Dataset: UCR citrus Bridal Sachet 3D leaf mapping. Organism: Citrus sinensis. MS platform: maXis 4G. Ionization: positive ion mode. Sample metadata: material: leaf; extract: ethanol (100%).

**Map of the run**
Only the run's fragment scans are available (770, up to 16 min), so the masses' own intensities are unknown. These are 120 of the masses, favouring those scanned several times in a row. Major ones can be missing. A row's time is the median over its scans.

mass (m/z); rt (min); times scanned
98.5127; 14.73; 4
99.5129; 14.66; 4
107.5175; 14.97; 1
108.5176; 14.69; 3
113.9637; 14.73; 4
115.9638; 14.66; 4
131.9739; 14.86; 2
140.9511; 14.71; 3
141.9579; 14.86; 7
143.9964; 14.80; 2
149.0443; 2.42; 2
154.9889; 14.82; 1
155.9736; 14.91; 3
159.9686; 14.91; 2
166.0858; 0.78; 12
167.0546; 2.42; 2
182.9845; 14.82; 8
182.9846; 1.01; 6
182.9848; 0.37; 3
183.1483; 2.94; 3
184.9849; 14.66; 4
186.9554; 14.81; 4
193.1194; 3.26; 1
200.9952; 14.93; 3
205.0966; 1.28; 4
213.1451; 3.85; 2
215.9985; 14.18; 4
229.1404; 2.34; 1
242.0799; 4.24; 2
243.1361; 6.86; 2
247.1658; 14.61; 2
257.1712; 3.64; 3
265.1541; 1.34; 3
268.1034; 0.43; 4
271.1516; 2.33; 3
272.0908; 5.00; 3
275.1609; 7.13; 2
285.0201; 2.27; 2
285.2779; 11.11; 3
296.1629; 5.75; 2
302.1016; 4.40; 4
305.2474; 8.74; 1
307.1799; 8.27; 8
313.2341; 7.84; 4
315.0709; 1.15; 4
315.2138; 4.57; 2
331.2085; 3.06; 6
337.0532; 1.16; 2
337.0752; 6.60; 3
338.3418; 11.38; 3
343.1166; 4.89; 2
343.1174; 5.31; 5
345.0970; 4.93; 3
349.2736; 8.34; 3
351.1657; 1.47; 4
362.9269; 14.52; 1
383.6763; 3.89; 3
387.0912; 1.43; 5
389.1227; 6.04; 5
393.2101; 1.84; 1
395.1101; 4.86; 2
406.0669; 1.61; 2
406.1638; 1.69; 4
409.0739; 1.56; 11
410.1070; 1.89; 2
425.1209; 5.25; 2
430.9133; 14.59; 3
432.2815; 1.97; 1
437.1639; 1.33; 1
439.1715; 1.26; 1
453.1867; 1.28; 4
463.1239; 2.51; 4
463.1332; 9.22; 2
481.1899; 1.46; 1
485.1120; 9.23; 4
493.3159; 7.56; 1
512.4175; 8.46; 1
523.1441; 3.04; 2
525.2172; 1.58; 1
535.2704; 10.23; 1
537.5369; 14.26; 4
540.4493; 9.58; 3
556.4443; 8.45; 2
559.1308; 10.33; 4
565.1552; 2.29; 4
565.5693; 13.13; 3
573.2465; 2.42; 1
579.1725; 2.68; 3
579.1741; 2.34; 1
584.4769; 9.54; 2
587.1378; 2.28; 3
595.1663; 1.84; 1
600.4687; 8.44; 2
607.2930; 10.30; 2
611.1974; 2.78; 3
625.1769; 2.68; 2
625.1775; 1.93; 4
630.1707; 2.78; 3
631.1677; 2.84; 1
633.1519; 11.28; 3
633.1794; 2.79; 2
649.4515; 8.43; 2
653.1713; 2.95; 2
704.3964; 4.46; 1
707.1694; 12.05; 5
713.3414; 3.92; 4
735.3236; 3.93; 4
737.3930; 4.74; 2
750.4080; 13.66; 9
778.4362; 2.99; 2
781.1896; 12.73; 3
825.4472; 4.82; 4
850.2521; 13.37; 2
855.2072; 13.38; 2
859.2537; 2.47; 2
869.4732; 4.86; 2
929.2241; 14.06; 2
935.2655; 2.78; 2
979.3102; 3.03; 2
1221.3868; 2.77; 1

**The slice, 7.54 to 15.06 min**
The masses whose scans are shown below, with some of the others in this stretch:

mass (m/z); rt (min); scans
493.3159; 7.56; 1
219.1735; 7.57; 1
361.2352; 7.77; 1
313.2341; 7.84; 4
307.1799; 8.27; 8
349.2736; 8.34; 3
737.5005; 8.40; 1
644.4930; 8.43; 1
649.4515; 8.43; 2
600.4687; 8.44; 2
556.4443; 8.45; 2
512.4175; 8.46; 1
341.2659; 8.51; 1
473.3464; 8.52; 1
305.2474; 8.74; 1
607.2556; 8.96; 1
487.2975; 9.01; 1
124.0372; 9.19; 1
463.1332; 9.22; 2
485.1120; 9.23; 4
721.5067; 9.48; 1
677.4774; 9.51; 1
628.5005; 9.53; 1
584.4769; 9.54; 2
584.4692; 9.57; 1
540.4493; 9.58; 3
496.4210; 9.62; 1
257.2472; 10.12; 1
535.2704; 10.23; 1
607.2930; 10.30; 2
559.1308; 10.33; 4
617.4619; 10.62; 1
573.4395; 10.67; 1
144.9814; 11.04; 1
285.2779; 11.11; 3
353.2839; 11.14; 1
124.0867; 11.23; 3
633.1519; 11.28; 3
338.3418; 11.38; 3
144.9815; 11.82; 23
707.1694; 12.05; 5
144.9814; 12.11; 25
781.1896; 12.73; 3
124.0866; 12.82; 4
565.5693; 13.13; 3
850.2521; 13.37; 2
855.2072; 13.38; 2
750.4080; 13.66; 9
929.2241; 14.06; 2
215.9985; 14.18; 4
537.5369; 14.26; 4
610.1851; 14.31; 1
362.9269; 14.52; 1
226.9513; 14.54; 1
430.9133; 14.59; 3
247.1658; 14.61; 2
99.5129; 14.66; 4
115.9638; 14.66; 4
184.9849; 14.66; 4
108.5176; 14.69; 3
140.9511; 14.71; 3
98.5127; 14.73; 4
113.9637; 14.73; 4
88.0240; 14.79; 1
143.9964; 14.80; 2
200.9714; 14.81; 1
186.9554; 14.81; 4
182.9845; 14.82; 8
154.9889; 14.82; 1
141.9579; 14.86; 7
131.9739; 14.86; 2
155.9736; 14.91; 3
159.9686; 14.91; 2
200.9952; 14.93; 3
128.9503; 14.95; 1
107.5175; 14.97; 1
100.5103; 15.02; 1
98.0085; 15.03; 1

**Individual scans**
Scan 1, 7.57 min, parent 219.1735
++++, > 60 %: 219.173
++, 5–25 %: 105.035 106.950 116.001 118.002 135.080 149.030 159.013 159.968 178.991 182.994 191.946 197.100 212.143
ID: Best ion formula, uncertain: C15H23O+. A better scan would help confirm this.

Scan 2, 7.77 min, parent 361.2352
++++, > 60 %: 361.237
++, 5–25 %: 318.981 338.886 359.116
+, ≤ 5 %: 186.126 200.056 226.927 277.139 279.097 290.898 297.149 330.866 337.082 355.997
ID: Best ion formula, uncertain: C20H34NaO4+. A better scan would help confirm this.

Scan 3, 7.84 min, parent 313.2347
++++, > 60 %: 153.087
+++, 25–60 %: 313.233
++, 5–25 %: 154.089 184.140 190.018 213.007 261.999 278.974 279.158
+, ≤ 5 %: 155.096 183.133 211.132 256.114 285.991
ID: Tentatively Luperox 101, CC(C)(C)OOC(C)(C)CCC(C)(C)OOC(C)(C)C (C16H34O4, [M+Na]+). Another ion of the same compound would help confirm this. Estimated probability 0.61.
Peaks: 153.087 C7H14NaO2+; 211.132 C10H20NaO3+; 313.233 precursor

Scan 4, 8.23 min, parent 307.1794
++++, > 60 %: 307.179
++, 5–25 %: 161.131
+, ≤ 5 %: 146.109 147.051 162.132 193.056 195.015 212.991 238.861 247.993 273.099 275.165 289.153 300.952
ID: Ion formula C20H23N2O+; adduct and structure open.

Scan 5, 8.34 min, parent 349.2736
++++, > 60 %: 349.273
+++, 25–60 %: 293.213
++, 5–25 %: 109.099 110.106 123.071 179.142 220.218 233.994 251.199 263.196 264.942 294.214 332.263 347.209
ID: Best ion formula, uncertain: C22H37O3+. A better scan would help confirm this.

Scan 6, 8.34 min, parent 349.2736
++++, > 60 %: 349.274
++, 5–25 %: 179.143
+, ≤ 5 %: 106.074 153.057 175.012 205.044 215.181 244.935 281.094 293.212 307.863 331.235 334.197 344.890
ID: Best ion formula, uncertain: C22H37O3+. A better scan would help confirm this.

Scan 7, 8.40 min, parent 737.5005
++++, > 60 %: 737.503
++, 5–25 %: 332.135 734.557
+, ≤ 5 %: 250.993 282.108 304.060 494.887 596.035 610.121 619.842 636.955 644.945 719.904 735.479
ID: Best ion formula, uncertain: C36H74NaO13+. Another ion of the same compound would help confirm this.

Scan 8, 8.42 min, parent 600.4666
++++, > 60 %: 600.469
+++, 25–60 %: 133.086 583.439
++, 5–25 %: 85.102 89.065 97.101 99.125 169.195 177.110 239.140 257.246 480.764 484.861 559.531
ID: [M+NH4]+ of C30H62O10; a weak lead is Polidocanol, CCCCCCCCCCCCOCCOCCOCCOCCOCCOCCOCCOCCOCCO or something close to it. Estimated probability 0.56.
Peaks: 85.102 C6H13+; 97.101 C7H13+; 133.086 C6H13O3+; 169.195 C12H25+; 177.110 C8H17O4+; 239.140 C17H19O+; 257.246 C16H33O2+; 583.439 C30H63O10+ (loss of NH3); 600.469 precursor

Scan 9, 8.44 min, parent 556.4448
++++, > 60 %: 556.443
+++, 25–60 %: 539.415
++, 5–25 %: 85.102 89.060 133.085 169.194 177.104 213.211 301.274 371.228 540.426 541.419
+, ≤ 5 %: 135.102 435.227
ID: Likely formula C28H58O9 ([M+NH4]+, ion C28H62NO9+). A better scan would help confirm this. Estimated probability 0.83.
Structure candidates for C28H58O9 [M+NH4]+, most likely first: Octaethylene glycol monododecyl ether, CCCCCCCCCCCCOCCOCCOCCOCCOCCOCCOCCOCCO (38%); none of these (62%)
Peaks: 85.102 C6H13+; 89.060 C4H9O2+; 133.085 C6H13O3+; 135.102 C6H15O3+; 169.194 C12H25+; 301.274 C18H37O3+; 371.228 C16H35O9+; 539.415 C28H59O9+ (loss of NH3); 556.443 precursor

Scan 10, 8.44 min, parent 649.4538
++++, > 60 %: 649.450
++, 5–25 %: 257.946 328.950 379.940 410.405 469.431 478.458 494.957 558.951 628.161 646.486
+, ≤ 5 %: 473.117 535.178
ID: Best ion formula, uncertain: C32H66NaO11+. Another ion of the same compound would help confirm this.

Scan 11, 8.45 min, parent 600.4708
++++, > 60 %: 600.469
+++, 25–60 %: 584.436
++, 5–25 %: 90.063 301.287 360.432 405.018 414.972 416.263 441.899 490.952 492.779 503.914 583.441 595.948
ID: Ion formula C30H66NO10+; adduct and structure open. A better scan would help confirm this.

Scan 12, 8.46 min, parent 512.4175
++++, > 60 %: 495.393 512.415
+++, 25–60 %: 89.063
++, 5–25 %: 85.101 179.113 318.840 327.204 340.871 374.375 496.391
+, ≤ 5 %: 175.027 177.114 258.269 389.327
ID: Best ion formula, uncertain: C26H58NO8+. A better scan would help confirm this.

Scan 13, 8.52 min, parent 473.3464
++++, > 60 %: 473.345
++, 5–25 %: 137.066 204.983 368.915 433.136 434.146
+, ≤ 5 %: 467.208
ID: Best ion formula, uncertain: C24H50NaO7+. Another ion of the same compound would help confirm this.

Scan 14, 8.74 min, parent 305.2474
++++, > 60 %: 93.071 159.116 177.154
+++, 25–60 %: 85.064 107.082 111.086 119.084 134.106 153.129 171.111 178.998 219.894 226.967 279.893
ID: No formula scored well. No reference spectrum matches.

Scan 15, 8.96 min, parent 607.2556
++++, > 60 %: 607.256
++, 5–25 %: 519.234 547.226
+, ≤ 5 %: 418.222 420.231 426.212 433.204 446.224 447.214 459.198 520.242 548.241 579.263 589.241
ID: Best ion formula, uncertain: C35H35N4O6+. A better scan would help confirm this. Estimated probability 0.79.
Peaks: 420.231 C30H30NO+; 547.226 C34H31N2O5+ (loss of CH4N2O); 579.263 C34H35N4O5+ (loss of CO); 589.241 C35H33N4O5+ (loss of H2O); 607.256 precursor

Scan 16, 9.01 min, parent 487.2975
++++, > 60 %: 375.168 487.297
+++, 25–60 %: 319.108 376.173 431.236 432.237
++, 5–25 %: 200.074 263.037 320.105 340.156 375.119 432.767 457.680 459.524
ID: Tentatively CC(C)(C)c1cc2c(c(C(C)(C)C)c1)OP(=O)(O)Oc1c(cc(C(C)(C)C)cc1C(C)(C)C)C2 (C29H43O4P, [M+H]+). A better scan would help confirm this. Estimated probability 0.51.
Structure candidates for C29H43O4P [M+H]+, most likely first: CC(C)(C)c1cc2c(c(C(C)(C)C)c1)OP(=O)(O)Oc1c(cc(C(C)(C)C)cc1C(C)(C)C)C2 (51%); COP1(=O)Oc2c(cc(C(C)(C)C)cc2C(C)(C)C)-c2cc(C(C)(C)C)cc(C(C)(C)C)c2O1 (3%); CC(C)(C)c1cc(C(C)(C)C)c2cc1Cc1cc(c(C(C)(C)C)cc1C(C)(C)C)OP(=O)(O)O2 (3%); none of these (43%)
Peaks: 319.108 C17H20O4P+; 375.168 C21H28O4P+; 431.236 C25H36O4P+ (loss of C4H8); 487.297 precursor

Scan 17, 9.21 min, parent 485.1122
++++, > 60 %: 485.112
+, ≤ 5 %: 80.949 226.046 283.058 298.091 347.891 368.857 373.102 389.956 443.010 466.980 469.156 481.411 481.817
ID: Best ion formula, uncertain: C23H21F3N2NaO3S+. Another ion of the same compound would help confirm this.

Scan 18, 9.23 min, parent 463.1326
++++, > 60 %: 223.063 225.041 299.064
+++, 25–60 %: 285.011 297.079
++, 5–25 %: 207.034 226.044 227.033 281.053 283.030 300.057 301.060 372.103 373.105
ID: No formula scored well. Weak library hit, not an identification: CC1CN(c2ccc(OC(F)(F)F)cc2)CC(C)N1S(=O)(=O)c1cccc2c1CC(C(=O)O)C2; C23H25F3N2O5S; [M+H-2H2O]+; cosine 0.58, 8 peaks.

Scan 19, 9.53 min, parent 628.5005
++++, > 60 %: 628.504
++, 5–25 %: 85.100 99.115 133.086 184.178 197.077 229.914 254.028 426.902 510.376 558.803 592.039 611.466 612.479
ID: Best ion formula, uncertain: C32H70NO10+. A better scan would help confirm this.

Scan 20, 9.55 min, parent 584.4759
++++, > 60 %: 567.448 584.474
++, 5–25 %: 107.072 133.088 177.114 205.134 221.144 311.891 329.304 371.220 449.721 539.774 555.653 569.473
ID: Best ion formula, uncertain: C30H66NO9+. A better scan would help confirm this.

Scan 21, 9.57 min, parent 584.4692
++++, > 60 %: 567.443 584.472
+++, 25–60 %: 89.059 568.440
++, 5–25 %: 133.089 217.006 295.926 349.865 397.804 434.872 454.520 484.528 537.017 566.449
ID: Best ion formula, uncertain: C30H66NO9+. A better scan would help confirm this.

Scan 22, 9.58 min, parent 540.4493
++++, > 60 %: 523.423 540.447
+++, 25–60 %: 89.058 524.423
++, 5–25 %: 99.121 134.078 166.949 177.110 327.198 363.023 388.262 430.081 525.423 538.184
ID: [M+NH4]+ of C28H58O8; a weak lead is CCCCCCCCCCCCCCOCCOCCOCCOCCOCCOCCOCCO or something close to it. A better scan would help confirm this. Estimated probability 0.54.
Peaks: 327.198 C14H31O8+; 523.423 C28H59O8+ (loss of NH3); 540.447 precursor

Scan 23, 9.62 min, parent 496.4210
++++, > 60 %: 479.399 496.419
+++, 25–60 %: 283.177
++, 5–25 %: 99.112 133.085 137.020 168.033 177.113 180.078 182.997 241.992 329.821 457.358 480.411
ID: Ion formula C26H58NO7+; adduct and structure open. A better scan would help confirm this.

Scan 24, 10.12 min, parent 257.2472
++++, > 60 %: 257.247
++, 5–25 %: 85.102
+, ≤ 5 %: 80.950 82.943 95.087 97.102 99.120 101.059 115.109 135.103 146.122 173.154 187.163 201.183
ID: Likely formula C16H32O2 ([M+H]+, ion C16H33O2+).

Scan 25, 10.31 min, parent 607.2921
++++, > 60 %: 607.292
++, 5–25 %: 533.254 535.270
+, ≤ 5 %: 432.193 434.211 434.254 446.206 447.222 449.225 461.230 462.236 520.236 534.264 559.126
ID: Likely formula C36H38N4O5 ([M+H]+, ion C36H39N4O5+). A better scan would help confirm this. Estimated probability 0.76.
Peaks: 434.211 C30H28NO2+; 462.236 C27H32N3O4+; 533.254 C33H33N4O3+ (loss of C3H6O2); 534.264 C35H36NO4+ (loss of CH3N3O); 535.270 C33H35N4O3+ (loss of C3H4O2); 607.292 precursor

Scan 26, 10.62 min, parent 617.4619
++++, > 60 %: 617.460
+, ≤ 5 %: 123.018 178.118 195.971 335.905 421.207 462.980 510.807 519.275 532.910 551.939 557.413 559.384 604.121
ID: Best ion formula, uncertain: C32H66NaO9+. Another ion of the same compound would help confirm this.

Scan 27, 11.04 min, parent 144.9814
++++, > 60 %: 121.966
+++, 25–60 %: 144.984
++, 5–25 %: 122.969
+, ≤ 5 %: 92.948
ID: Best ion formula, uncertain: C2H7ClO3P+. Some main peaks are unassigned, so the spectrum may be mixed.

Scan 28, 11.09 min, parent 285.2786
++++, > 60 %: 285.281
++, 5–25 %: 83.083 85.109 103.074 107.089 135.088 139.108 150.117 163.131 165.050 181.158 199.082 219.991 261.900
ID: Likely formula C18H36O2 ([M+H]+, ion C18H37O2+).

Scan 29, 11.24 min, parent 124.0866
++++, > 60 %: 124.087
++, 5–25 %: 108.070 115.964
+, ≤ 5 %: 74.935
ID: Best ion formula, uncertain: C6H10N3+.

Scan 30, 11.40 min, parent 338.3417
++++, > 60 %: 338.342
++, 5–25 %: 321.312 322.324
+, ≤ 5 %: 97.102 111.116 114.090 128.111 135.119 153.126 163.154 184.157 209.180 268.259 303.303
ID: Probably FA 22:1 amide, C22H43NO, as [M+H]+. Estimated probability 0.74.
Peaks: 97.102 C7H13+; 111.116 C8H15+; 114.090 C6H12NO+; 153.126 C10H17O+; 303.303 C22H39+ (loss of H2O + NH3); 321.312 C22H41O+ (loss of NH3); 338.342 precursor

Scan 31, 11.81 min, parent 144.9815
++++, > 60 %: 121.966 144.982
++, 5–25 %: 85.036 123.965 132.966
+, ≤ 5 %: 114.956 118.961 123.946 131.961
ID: Likely inorganic or metal-containing ion. Estimated probability 0.80.

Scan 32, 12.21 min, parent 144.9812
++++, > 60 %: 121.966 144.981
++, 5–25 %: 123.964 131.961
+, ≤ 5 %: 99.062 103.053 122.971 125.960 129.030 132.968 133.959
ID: Likely inorganic or metal-containing ion. Estimated probability 0.80.

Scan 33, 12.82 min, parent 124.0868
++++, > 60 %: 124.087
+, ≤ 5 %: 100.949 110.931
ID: Best ion formula, uncertain: C6H10N3+. A better scan would help confirm this.

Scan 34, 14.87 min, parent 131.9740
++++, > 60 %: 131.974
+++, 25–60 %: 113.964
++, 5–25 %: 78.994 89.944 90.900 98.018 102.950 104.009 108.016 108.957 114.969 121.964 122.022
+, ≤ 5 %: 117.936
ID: Probably not a sample metabolite as such: iron adduct ion, FeC2H6NO2+. A better scan would help confirm this. Estimated probability 0.94.

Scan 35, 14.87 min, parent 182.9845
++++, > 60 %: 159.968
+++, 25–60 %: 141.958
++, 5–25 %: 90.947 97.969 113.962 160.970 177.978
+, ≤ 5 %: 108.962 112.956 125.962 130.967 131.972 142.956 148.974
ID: Likely inorganic or metal-containing ion. Estimated probability 0.80.

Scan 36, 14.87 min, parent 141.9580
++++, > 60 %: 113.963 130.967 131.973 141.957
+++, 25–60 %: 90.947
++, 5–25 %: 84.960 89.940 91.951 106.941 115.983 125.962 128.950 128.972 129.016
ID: Likely inorganic or metal-containing ion. A better scan would help confirm this. Estimated probability 0.78.

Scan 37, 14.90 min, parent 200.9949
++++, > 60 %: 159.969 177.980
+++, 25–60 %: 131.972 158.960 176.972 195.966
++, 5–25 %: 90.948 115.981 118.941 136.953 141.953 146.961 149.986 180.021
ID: Likely inorganic or metal-containing ion. Estimated probability 0.80.

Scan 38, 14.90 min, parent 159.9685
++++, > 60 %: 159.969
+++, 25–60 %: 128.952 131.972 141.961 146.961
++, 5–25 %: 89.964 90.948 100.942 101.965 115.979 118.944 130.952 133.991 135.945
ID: Likely inorganic or metal-containing ion. Estimated probability 0.80.

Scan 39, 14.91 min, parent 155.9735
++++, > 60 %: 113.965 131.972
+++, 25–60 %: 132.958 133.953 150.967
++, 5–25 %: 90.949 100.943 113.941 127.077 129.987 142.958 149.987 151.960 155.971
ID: Probably not a sample metabolite as such: iron adduct ion, FeC4H6NO2+. A better scan would help confirm this. Estimated probability 0.95.

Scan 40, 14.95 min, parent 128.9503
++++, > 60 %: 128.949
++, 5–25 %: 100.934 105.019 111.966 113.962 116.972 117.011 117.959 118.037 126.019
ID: Best ion formula, uncertain: C2H3Cl2O2+.

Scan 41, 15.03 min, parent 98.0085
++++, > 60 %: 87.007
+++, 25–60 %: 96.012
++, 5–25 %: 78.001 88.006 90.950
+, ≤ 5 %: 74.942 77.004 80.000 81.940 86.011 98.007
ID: Neutral losses: HF to 78.001. No formula scored well. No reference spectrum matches.

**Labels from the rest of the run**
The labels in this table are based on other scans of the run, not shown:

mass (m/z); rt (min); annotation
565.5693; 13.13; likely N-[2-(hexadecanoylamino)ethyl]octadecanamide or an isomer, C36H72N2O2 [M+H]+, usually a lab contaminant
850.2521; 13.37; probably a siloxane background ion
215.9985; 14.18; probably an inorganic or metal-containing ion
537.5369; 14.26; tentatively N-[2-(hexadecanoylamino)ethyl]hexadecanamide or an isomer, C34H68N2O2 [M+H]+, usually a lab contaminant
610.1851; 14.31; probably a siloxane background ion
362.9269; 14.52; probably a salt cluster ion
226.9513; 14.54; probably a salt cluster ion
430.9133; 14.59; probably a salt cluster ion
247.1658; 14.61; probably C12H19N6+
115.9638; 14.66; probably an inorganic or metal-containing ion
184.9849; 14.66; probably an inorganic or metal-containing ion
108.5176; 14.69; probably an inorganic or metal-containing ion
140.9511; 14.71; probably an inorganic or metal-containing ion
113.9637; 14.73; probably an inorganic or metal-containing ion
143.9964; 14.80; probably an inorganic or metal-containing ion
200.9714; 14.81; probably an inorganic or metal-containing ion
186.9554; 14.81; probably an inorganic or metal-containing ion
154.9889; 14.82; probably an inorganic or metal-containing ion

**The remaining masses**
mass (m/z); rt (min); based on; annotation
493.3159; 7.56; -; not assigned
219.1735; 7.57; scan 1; tentatively C15H23O+
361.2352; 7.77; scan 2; tentatively C20H34NaO4+
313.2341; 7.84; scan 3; tentatively Luperox 101, C16H34O4 [M+Na]+, usually a lab contaminant
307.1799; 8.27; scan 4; probably C20H23N2O+
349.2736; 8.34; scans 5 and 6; tentatively C22H37O3+
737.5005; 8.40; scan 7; tentatively C36H74NaO13+
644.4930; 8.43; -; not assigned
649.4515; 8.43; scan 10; tentatively C32H66NaO11+
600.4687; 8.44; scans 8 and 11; tentatively Polidocanol or an isomer, C30H62O10 [M+NH4]+, usually a lab contaminant
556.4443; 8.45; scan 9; probably C28H58O9 [M+NH4]+
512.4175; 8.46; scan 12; tentatively C26H58NO8+
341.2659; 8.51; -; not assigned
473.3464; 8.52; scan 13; tentatively C24H50NaO7+
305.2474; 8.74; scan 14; not assigned
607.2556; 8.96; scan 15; tentatively C35H35N4O6+
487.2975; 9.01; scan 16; tentatively CC(C)(C)c1cc2c(c(C(C)(C)C)c1)OP(=O)(O)Oc1c(cc(C(C)(C)C)cc1C(C)(C)C)C2, C29H43O4P [M+H]+, usually a lab contaminant
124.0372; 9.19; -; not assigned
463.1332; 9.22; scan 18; not assigned
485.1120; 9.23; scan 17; tentatively C23H21F3N2NaO3S+
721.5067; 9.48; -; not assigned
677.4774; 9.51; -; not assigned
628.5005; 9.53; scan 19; tentatively C32H70NO10+
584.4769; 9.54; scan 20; tentatively C30H66NO9+
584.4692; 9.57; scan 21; tentatively C30H66NO9+
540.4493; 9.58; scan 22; tentatively CCCCCCCCCCCCCCOCCOCCOCCOCCOCCOCCOCCO or an isomer, C28H58O8 [M+NH4]+, usually a lab contaminant
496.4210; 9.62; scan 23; probably C26H58NO7+
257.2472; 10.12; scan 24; probably C16H32O2 [M+H]+
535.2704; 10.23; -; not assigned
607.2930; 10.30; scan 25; probably C36H38N4O5 [M+H]+
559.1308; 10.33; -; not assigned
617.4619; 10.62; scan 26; tentatively C32H66NaO9+
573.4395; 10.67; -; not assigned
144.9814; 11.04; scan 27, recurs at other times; tentatively C2H7ClO3P+ (the spectrum may be mixed) (perhaps background, or a peak's tail)
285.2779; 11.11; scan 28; probably C18H36O2 [M+H]+
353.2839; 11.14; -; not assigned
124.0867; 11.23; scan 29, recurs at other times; tentatively C6H10N3+ (perhaps background, or a peak's tail)
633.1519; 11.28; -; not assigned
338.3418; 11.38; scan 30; likely FA 22:1 amide, C22H43NO [M+H]+, usually a lab contaminant
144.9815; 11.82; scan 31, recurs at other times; probably an inorganic or metal-containing ion (perhaps background, or a peak's tail)
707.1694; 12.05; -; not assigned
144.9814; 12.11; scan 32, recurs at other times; probably an inorganic or metal-containing ion (perhaps background, or a peak's tail)
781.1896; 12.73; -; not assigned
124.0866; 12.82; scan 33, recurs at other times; tentatively C6H10N3+ (perhaps background, or a peak's tail)
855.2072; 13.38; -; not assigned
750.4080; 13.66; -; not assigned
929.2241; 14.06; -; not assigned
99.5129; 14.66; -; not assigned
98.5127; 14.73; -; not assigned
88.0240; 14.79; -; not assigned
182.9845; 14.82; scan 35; probably an inorganic or metal-containing ion
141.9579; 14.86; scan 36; probably an inorganic or metal-containing ion
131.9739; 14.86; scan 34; probably an iron adduct ion
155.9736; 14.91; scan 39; probably an iron adduct ion
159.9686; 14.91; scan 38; probably an inorganic or metal-containing ion
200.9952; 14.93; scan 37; probably an inorganic or metal-containing ion
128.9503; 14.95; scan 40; tentatively C2H3Cl2O2+
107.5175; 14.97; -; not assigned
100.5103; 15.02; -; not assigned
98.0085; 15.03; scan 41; not assigned